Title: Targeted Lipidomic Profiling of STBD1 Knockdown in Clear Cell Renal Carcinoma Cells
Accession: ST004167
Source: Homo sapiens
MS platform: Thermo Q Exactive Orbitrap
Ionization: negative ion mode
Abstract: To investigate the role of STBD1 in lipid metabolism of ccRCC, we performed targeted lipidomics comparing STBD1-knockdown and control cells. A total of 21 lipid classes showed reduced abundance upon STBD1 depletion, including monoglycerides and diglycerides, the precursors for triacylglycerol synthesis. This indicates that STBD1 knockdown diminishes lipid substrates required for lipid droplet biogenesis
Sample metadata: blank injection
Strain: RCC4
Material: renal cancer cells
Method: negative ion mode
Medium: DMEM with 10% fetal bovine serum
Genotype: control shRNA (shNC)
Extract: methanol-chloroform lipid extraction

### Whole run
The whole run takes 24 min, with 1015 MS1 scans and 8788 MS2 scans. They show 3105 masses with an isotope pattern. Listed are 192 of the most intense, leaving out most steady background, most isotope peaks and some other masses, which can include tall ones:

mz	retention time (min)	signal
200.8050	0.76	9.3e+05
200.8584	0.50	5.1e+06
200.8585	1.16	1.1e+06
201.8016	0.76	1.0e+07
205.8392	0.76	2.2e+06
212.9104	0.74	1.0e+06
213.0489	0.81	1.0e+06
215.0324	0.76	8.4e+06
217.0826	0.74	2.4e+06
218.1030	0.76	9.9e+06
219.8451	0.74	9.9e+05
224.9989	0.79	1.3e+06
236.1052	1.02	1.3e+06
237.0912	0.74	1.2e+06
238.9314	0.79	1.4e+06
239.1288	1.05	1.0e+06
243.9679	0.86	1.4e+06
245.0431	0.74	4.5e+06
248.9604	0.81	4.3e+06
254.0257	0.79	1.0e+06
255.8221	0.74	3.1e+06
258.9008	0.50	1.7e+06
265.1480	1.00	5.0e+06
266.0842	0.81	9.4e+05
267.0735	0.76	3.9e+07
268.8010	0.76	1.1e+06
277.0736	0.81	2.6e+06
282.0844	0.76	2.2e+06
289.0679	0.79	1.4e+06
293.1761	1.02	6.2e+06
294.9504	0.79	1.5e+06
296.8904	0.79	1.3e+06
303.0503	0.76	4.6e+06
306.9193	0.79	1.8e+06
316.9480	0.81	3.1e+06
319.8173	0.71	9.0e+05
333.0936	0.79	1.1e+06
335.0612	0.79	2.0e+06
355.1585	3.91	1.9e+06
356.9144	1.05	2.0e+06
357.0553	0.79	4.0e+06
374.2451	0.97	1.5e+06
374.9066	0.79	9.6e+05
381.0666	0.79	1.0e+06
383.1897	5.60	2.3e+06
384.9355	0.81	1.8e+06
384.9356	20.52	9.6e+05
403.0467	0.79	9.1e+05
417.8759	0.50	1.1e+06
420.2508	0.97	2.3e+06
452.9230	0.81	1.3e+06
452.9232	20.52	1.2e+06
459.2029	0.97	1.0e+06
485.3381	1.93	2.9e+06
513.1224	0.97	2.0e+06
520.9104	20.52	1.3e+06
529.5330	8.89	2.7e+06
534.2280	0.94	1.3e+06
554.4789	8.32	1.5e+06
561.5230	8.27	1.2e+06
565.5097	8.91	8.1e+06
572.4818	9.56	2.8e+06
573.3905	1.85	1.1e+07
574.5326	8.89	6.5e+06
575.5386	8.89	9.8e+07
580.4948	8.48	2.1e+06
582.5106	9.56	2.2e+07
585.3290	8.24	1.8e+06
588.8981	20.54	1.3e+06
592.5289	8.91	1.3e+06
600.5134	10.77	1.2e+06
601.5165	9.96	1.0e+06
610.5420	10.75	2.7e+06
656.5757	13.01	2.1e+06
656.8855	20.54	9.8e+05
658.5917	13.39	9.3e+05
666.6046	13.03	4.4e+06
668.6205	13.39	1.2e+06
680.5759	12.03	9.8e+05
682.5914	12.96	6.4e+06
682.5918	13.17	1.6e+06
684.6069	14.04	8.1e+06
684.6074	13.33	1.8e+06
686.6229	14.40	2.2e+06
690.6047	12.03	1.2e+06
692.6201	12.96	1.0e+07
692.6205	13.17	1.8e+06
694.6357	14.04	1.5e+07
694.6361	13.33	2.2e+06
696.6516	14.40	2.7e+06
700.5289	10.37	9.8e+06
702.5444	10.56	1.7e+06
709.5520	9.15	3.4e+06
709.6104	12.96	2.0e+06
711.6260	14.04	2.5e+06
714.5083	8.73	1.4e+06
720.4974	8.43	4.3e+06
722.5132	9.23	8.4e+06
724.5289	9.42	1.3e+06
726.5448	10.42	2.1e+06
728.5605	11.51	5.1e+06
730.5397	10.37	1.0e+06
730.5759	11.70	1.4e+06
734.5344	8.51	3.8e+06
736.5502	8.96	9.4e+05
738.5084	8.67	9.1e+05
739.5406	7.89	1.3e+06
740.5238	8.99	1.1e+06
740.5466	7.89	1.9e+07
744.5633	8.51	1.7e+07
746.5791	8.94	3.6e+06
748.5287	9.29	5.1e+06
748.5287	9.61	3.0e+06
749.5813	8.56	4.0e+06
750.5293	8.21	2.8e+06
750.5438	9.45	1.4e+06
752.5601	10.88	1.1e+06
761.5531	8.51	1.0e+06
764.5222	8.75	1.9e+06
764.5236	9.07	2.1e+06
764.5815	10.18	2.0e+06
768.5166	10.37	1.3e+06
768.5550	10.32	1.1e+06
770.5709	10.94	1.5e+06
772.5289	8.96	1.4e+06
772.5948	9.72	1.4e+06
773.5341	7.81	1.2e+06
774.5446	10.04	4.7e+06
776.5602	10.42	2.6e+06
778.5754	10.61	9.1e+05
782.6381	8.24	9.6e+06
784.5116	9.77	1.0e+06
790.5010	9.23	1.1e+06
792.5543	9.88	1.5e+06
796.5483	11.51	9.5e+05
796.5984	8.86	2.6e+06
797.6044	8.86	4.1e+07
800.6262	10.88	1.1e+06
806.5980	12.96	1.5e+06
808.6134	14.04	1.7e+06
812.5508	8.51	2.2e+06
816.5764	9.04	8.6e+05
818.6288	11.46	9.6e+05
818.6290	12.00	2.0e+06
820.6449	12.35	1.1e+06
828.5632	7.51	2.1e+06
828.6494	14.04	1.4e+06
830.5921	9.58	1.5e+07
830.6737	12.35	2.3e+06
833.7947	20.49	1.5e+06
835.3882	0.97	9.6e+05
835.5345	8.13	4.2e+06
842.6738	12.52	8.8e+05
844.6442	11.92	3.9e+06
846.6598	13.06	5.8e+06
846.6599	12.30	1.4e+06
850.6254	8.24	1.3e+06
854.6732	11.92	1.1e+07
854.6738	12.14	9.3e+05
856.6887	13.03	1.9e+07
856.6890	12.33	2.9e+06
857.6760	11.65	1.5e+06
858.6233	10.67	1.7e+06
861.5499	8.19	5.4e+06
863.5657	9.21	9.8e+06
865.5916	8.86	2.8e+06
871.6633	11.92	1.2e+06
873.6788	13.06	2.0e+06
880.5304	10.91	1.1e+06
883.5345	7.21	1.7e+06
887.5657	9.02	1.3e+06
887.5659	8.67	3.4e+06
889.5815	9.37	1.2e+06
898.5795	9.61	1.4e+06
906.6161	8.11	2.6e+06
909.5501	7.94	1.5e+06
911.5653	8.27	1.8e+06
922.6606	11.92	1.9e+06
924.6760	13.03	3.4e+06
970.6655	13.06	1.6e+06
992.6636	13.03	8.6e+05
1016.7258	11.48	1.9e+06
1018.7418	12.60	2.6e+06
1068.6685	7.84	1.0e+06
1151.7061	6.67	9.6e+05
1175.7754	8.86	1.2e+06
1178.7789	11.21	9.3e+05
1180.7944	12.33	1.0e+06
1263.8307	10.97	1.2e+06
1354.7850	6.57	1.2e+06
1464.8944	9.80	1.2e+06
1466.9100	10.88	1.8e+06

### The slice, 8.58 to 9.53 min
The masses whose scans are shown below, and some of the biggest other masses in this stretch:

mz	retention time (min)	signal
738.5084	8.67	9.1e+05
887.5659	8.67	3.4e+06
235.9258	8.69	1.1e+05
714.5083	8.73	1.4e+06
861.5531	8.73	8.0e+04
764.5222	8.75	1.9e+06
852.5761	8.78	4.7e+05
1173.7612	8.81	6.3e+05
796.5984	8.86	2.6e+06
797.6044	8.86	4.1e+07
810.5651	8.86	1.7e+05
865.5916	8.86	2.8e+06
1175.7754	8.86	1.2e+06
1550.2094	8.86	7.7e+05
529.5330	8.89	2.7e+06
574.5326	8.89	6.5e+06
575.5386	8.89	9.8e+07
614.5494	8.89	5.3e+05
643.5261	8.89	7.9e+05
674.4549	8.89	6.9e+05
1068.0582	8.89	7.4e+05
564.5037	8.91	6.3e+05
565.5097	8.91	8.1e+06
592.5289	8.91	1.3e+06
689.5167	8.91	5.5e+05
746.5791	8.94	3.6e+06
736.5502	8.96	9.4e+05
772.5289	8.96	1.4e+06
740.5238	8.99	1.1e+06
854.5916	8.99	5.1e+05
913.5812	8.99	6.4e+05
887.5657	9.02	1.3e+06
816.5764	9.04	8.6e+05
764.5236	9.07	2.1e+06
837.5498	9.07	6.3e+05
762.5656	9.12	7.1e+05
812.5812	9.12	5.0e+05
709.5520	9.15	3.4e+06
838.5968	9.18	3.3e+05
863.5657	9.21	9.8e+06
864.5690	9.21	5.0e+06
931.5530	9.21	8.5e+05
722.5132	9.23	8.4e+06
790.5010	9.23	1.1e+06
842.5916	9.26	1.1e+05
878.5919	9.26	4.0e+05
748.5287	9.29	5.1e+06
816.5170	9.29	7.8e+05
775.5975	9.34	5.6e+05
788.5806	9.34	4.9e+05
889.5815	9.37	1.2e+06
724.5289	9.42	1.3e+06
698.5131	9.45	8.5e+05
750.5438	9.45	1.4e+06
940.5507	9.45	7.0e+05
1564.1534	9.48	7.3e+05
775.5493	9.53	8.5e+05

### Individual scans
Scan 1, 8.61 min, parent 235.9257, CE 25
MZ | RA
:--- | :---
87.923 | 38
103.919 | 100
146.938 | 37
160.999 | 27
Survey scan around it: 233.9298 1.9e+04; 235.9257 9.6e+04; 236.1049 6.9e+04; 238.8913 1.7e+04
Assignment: Likely inorganic or metal-containing ion.

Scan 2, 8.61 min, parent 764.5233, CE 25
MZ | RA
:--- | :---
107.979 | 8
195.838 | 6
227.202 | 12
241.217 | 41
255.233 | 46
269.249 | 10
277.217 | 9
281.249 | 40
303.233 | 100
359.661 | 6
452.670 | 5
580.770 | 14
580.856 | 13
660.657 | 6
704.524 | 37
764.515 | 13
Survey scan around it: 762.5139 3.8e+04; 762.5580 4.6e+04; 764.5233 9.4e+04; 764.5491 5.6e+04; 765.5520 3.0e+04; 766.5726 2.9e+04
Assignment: C43H75NO8P-; most likely C43H76NO8P as [M-H]-. No structure assigned. Class: Glycerophospholipids.
Annotated peaks:
227.202 = C14H27O2-
241.217 = C15H29O2-
255.233 = C16H31O2-
269.249 = C17H33O2-
277.217 = C18H29O2-
281.249 = C18H33O2-
303.233 = C20H31O2-
764.515 = C43H75NO8P- precursor

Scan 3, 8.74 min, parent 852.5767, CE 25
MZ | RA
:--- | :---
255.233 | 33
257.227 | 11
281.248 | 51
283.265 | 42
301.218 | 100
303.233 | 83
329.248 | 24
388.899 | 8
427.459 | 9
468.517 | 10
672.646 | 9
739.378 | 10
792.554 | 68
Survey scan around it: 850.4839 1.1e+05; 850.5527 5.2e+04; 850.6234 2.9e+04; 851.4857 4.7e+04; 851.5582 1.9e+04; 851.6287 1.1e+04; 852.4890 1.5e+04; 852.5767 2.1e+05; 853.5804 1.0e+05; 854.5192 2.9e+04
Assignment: phosphatidylcholine; PC 38:5; C46H82NO8P; [M+HCOO]-. Sum composition; the individual chains are not resolved.
Annotated peaks:
255.233 = C16H31O2-
257.227 = C19H29-
281.248 = C18H33O2-
283.265 = C18H35O2-
301.218 = C20H29O2-
303.233 = C20H31O2-
329.248 = C22H33O2-
792.554 = C45H79NO8P- (loss of C2H4O2)

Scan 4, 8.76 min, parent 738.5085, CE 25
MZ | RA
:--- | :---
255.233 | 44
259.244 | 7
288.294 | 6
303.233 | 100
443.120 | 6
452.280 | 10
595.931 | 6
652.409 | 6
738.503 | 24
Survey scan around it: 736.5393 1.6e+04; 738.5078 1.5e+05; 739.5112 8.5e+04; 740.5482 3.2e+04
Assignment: C41H73NO8P-; most likely C41H74NO8P as [M-H]-. No structure assigned. Class: Glycerophospholipids.
Annotated peaks:
255.233 = C16H31O2-
259.244 = C19H31-
303.233 = C20H31O2-
738.503 = C41H73NO8P- precursor

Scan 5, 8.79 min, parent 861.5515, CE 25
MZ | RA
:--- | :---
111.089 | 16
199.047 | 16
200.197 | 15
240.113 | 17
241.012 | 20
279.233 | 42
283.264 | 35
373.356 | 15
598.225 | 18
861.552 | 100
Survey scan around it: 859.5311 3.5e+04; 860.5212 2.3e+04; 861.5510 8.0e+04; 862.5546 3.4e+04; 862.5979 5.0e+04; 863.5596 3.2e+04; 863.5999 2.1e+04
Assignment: The fragments point to phosphatidylinositol: PI 18:0_18:2, C45H83O13P, [M-H]-.
Annotated peaks:
241.012 = C6H10O8P-
279.233 = C18H31O2-
283.264 = C18H35O2-
861.552 = C45H82O13P- precursor

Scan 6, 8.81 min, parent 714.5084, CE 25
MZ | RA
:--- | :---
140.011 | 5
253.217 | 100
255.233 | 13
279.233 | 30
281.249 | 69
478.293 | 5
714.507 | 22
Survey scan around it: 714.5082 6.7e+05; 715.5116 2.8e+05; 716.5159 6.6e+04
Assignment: [M-H]- of PE 16:1_18:1, C39H74NO8P (rule-based lipid annotation).
Annotated peaks:
253.217 = C16H29O2-
255.233 = C16H31O2-
279.233 = C18H31O2-
281.249 = C18H33O2-
478.293 = C23H45NO7P-
714.507 = C39H73NO8P- precursor

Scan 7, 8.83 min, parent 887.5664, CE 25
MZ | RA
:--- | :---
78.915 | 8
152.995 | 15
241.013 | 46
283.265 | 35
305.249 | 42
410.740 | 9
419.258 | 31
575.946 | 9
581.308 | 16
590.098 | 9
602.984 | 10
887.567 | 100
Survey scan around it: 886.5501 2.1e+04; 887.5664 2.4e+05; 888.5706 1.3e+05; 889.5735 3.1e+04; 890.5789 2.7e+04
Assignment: Level 3: PI 18:0_20:3 | C47H85O13P | [M-H]-.
Annotated peaks:
152.995 = C3H6O5P-
241.013 = C6H10O8P-
283.265 = C18H35O2-
305.249 = C20H33O2-
419.258 = C21H40O6P-
581.308 = C27H50O11P-
887.567 = C47H84O13P- precursor

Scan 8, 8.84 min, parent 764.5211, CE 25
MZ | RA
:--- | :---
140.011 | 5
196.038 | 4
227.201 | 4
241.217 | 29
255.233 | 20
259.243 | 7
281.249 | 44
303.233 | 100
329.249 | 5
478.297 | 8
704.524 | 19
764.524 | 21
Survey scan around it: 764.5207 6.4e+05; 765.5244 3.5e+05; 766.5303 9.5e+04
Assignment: Lipid: PE 18:1_20:4 (C43H76NO8P, [M-H]-).
Annotated peaks:
196.038 = C5H11NO5P-
227.201 = C14H27O2-
241.217 = C15H29O2-
255.233 = C16H31O2-
259.243 = C19H31-
281.249 = C18H33O2-
303.233 = C20H31O2-
329.249 = C22H33O2-
764.524 = C43H75NO8P- precursor

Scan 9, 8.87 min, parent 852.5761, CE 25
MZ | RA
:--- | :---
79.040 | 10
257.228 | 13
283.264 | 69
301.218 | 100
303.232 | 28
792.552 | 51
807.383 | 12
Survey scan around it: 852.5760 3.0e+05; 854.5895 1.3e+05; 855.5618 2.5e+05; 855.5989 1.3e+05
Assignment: PC 18:0_20:5, C46H82NO8P, [M+HCOO]-; phosphatidylcholine by its class-specific fragments.
Annotated peaks:
79.040 = C2H7O3-
257.228 = C19H29-
283.264 = C18H35O2-
301.218 = C20H29O2-

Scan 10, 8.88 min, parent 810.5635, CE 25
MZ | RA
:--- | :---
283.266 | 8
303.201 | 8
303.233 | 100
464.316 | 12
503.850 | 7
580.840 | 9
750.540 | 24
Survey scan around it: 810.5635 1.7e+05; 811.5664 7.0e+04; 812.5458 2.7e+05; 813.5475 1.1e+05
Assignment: A weak lead: PC O-36:5, C44H80NO7P, [M+HCOO]-.
Annotated peaks:
303.233 = C20H31O2-
464.316 = C23H47NO6P-

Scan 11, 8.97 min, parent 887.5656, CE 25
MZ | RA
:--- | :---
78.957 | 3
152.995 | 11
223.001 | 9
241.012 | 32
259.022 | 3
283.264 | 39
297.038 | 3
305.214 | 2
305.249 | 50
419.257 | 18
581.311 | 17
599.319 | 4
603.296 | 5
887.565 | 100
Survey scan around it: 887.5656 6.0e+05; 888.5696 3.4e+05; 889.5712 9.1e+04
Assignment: The fragments point to phosphatidylinositol: PI 18:0_20:3, C47H85O13P, [M-H]-.
Annotated peaks:
152.995 = C3H6O5P-
223.001 = C6H8O7P-
241.012 = C6H10O8P-
259.022 = C6H12O9P-
283.264 = C18H35O2-
297.038 = C9H14O9P-
305.249 = C20H33O2-
419.257 = C21H40O6P-
581.311 = C27H50O11P-
599.319 = C27H52O12P-
887.565 = C47H84O13P- precursor

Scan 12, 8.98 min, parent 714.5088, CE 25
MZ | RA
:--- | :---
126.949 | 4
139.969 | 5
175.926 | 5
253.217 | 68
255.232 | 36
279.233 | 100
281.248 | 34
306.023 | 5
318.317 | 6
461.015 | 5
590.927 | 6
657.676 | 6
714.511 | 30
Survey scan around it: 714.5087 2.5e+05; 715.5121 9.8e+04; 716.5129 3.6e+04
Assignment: C39H73NO8P-; most likely C39H74NO8P as [M-H]-. No structure assigned. Class: Glycerophospholipids.
Annotated peaks:
253.217 = C16H29O2-
255.232 = C16H31O2-
279.233 = C18H31O2-
281.248 = C18H33O2-
318.317 = C22H40N-
714.511 = C39H73NO8P- precursor

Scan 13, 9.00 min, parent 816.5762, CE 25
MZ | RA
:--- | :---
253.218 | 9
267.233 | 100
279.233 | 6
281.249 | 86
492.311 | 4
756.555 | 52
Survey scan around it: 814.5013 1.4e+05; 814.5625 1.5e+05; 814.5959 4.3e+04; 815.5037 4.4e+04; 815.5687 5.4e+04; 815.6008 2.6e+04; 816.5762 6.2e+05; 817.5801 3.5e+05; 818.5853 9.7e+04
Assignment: phosphatidylcholine; PC 17:1_18:1; C43H82NO8P; [M+HCOO]-.
Annotated peaks:
253.218 = C16H29O2-
267.233 = C17H31O2-
279.233 = C18H31O2-
281.249 = C18H33O2-
492.311 = C24H47NO7P-
756.555 = C42H79NO8P- (loss of C2H4O2)

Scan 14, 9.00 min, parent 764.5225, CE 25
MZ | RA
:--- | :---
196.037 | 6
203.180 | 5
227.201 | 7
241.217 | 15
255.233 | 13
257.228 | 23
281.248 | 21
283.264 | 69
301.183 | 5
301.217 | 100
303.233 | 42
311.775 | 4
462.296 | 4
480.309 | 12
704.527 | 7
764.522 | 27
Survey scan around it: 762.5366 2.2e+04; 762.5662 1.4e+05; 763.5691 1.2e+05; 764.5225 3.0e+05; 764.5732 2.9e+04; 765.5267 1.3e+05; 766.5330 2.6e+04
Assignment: The fragments point to phosphatidylethanolamine: PE 18:0_20:5, C43H76NO8P, [M-H]-.
Annotated peaks:
203.180 = C15H23-
227.201 = C14H27O2-
241.217 = C15H29O2-
255.233 = C16H31O2-
257.228 = C19H29-
281.248 = C18H33O2-
283.264 = C18H35O2-
301.217 = C20H29O2-
303.233 = C20H31O2-
480.309 = C23H47NO7P-
764.522 = C43H75NO8P- precursor

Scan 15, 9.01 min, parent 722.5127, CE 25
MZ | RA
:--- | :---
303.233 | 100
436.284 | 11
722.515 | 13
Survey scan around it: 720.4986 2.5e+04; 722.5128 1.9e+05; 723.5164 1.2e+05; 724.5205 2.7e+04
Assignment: The ion is C41H73NO7P-. Class: Glycerophospholipids.
Annotated peaks:
303.233 = C20H31O2-
436.284 = C21H43NO6P-
722.515 = C41H73NO7P- precursor

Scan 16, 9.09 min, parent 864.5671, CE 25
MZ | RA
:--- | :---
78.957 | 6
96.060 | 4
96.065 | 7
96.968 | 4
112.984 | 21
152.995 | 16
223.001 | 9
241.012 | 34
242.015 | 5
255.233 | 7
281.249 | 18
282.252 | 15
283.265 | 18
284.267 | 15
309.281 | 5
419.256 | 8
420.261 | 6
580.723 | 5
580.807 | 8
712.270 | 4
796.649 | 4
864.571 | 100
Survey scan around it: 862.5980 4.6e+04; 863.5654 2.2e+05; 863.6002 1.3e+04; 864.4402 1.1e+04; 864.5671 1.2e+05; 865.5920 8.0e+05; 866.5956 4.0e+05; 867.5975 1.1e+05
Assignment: [M-H]- of PI 36:1, C45H85O13P. The selected precursor is its M+1 isotope peak.

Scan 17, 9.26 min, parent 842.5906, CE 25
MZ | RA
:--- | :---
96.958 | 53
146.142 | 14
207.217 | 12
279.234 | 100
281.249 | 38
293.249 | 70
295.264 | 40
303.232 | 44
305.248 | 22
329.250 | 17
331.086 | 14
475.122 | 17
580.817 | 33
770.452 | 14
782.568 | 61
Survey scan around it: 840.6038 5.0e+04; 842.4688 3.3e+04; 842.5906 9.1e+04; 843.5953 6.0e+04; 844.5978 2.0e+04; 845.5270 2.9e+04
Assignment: Lipid: PC 37:3 (C45H84NO8P, [M+HCOO]-).
Annotated peaks:
281.249 = C18H33O2-
293.249 = C19H33O2-
295.264 = C19H35O2-
305.248 = C20H33O2-

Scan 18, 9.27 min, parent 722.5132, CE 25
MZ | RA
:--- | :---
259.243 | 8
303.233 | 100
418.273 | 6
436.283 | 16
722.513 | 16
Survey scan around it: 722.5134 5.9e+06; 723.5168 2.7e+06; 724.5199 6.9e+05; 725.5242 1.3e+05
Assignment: The ion is C41H73NO7P-. Class: Glycerophospholipids.
Annotated peaks:
259.243 = C19H31-
303.233 = C20H31O2-
418.273 = C21H41NO5P-
436.283 = C21H43NO6P-
722.513 = C41H73NO7P- precursor

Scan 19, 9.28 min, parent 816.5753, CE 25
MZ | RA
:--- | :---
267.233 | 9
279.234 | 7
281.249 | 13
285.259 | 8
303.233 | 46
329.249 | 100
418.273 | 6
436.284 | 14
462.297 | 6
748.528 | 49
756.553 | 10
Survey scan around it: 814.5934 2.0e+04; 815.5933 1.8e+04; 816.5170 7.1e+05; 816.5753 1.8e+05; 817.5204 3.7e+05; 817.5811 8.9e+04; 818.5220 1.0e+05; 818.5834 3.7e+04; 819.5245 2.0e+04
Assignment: Best ion formula, uncertain: C44H83NO10P-.
Annotated peaks:
267.233 = C17H31O2-
279.234 = C18H31O2-
281.249 = C18H33O2-
285.259 = C21H33-
303.233 = C20H31O2-
329.249 = C22H33O2-
418.273 = C21H41NO5P-
436.284 = C21H43NO6P-
748.528 = C43H75NO7P-
756.553 = C42H79NO8P- (loss of C2H4O2)

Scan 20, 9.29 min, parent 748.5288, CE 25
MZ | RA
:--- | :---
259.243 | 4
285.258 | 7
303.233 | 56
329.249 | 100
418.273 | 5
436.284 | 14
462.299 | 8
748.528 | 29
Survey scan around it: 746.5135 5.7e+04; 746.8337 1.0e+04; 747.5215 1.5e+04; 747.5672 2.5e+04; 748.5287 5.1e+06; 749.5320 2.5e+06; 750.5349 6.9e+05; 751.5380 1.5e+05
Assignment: The ion is C43H75NO7P-. Class: Glycerophospholipids.
Annotated peaks:
259.243 = C19H31-
285.258 = C21H33-
303.233 = C20H31O2-
329.249 = C22H33O2-
418.273 = C21H41NO5P-
436.284 = C21H43NO6P-
462.299 = C23H45NO6P-
748.528 = C43H75NO7P- precursor

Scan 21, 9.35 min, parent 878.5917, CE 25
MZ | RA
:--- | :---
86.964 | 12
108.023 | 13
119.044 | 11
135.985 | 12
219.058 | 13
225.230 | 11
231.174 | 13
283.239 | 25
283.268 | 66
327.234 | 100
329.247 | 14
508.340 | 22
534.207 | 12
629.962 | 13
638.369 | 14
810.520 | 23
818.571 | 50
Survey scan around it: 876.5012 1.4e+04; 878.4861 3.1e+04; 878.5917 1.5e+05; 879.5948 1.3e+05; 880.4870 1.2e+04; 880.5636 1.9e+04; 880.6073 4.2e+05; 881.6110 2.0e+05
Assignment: Appears at about the same time as scan 17, and together they fit one molecule, C45H84NO8P, as [M+HCOO]- there and [M-H+CH3COONa]- here. Going by this scan only: A weak lead: PC 40:6, C48H84NO8P, [M+HCOO]-.
Annotated peaks:
327.234 = C22H31O2-
508.340 = C25H51NO7P-
810.520 = C48H75O8P-•
818.571 = C47H81NO8P- (loss of C2H4O2)

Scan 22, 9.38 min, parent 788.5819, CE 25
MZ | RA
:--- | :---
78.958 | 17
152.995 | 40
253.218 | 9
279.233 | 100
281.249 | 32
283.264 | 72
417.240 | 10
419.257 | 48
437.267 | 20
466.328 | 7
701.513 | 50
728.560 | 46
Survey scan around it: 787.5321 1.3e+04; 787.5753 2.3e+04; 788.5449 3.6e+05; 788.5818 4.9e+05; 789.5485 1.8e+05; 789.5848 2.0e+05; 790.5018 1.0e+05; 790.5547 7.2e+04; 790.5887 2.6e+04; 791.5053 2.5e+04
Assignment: Best ion formula, uncertain: C43H83NO9P-. Class: Glycerophospholipids.
Annotated peaks:
152.995 = C3H6O5P-
253.218 = C16H29O2-
279.233 = C18H31O2-
281.249 = C18H33O2-
283.264 = C18H35O2-
417.240 = C21H38O6P-
419.257 = C21H40O6P-
437.267 = C21H42O7P-
701.513 = C39H74O8P- (loss of C4H9NO)
728.560 = C41H79NO7P- (loss of C2H4O2)

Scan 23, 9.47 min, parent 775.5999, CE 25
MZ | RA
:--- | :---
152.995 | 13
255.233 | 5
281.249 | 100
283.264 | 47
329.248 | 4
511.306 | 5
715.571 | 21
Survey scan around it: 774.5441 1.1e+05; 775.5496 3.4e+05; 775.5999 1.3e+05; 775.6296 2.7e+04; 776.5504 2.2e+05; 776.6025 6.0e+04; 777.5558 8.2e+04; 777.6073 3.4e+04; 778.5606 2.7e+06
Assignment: Likely the lipid SM 36:1;O2 (C41H83N2O6P, [M+HCOO]-). The spectrum may be mixed.
Annotated peaks:
255.233 = C16H31O2-
281.249 = C18H33O2-
283.264 = C18H35O2-
329.248 = C22H33O2-

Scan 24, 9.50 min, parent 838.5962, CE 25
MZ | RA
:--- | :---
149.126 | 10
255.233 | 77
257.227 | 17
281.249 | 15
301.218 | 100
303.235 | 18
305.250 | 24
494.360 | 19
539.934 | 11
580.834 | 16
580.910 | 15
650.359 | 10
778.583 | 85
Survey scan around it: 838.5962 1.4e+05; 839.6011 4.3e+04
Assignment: C47H85NO9P-; most likely C46H84NO7P as [M+HCOO]-. No structure assigned. Class: Glycerophospholipids. A better scan would help confirm this.
Annotated peaks:
255.233 = C16H31O2-
257.227 = C19H29-
281.249 = C18H33O2-
301.218 = C20H29O2-
494.360 = C29H50O6-•

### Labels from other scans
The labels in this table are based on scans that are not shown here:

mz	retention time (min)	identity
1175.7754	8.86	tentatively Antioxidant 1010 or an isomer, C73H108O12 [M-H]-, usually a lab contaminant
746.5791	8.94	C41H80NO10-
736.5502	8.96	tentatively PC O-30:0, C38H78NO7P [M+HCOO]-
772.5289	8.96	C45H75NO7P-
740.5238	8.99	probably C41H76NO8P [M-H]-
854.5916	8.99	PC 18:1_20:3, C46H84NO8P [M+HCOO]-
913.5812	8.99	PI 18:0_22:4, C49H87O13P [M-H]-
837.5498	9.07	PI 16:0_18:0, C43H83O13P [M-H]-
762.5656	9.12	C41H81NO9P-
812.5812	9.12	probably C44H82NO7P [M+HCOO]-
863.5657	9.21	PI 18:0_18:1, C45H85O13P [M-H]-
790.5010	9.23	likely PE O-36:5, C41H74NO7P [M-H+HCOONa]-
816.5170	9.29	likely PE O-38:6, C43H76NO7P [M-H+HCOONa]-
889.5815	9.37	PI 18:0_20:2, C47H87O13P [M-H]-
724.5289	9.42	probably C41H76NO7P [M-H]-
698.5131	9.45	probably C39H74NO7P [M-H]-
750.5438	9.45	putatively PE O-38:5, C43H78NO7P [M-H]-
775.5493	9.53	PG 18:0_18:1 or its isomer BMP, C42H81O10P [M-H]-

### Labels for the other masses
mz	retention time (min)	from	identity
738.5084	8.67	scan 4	probably C41H74NO8P [M-H]-
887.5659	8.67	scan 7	PI 18:0_20:3, C47H85O13P [M-H]-
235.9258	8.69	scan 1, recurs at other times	probably an inorganic or metal-containing ion (perhaps background, or a peak's tail)
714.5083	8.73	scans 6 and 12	PE 16:1_18:1, C39H74NO8P [M-H]-
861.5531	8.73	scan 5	PI 18:0_18:2, C45H83O13P [M-H]-
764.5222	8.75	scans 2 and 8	PE 18:1_20:4, C43H76NO8P [M-H]-
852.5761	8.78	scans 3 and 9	PC 38:5, C46H82NO8P [M+HCOO]-
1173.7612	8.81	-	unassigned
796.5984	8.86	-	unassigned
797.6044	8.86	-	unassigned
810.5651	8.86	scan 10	tentatively PC O-36:5, C44H80NO7P [M+HCOO]-
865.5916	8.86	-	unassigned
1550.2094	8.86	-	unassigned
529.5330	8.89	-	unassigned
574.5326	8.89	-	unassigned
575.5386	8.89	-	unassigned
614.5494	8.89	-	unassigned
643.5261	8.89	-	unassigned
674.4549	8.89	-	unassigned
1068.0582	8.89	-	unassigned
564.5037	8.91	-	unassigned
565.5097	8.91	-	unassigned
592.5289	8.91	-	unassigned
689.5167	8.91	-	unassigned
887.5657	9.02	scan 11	PI 18:0_20:3, C47H85O13P [M-H]-
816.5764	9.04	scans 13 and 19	PC 17:1_18:1, C43H82NO8P [M+HCOO]-
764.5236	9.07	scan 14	PE 18:0_20:5, C43H76NO8P [M-H]-
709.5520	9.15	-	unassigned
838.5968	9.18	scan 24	probably C46H84NO7P [M+HCOO]-
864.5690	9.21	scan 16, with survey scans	probably an isotope peak of 863.5657
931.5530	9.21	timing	probably [M-H+HCOONa]- of the molecule that gives 863.5657 (PI 18:0_18:1)
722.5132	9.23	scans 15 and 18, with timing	probably [M-H]- of the molecule that gives 790.5010 (likely PE O-36:5)
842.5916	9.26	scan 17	PC 37:3, C45H84NO8P [M+HCOO]-
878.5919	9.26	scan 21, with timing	tentatively PC 40:6, C48H84NO8P [M+HCOO]-, though it may just be [M-H+CH3COONa]- of the molecule that gives 842.5916 (PC 37:3)
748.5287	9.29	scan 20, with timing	probably [M-H]- of the molecule that gives 816.5170 (likely PE O-38:6)
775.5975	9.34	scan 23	likely SM 36:1;O2, C41H83N2O6P [M+HCOO]- (the spectrum may be mixed)
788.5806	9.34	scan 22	tentatively C43H83NO9P-
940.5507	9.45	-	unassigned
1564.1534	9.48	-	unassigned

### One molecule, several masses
- At 9.21 min, 2 masses probably come from one molecule, PI 18:0_18:1 (C45H85O13P): 863.5657 [M-H]- and 931.5530 [M-H+HCOONa]-.
- At 9.23 min, 2 masses probably come from one molecule, likely PE O-36:5 (C41H74NO7P): 790.5010 [M-H+HCOONa]- and 722.5132 [M-H]-.
- At 9.29 min, 2 masses probably come from one molecule, likely PE O-38:6 (C43H76NO7P): 816.5170 [M-H+HCOONa]- and 748.5287 [M-H]-.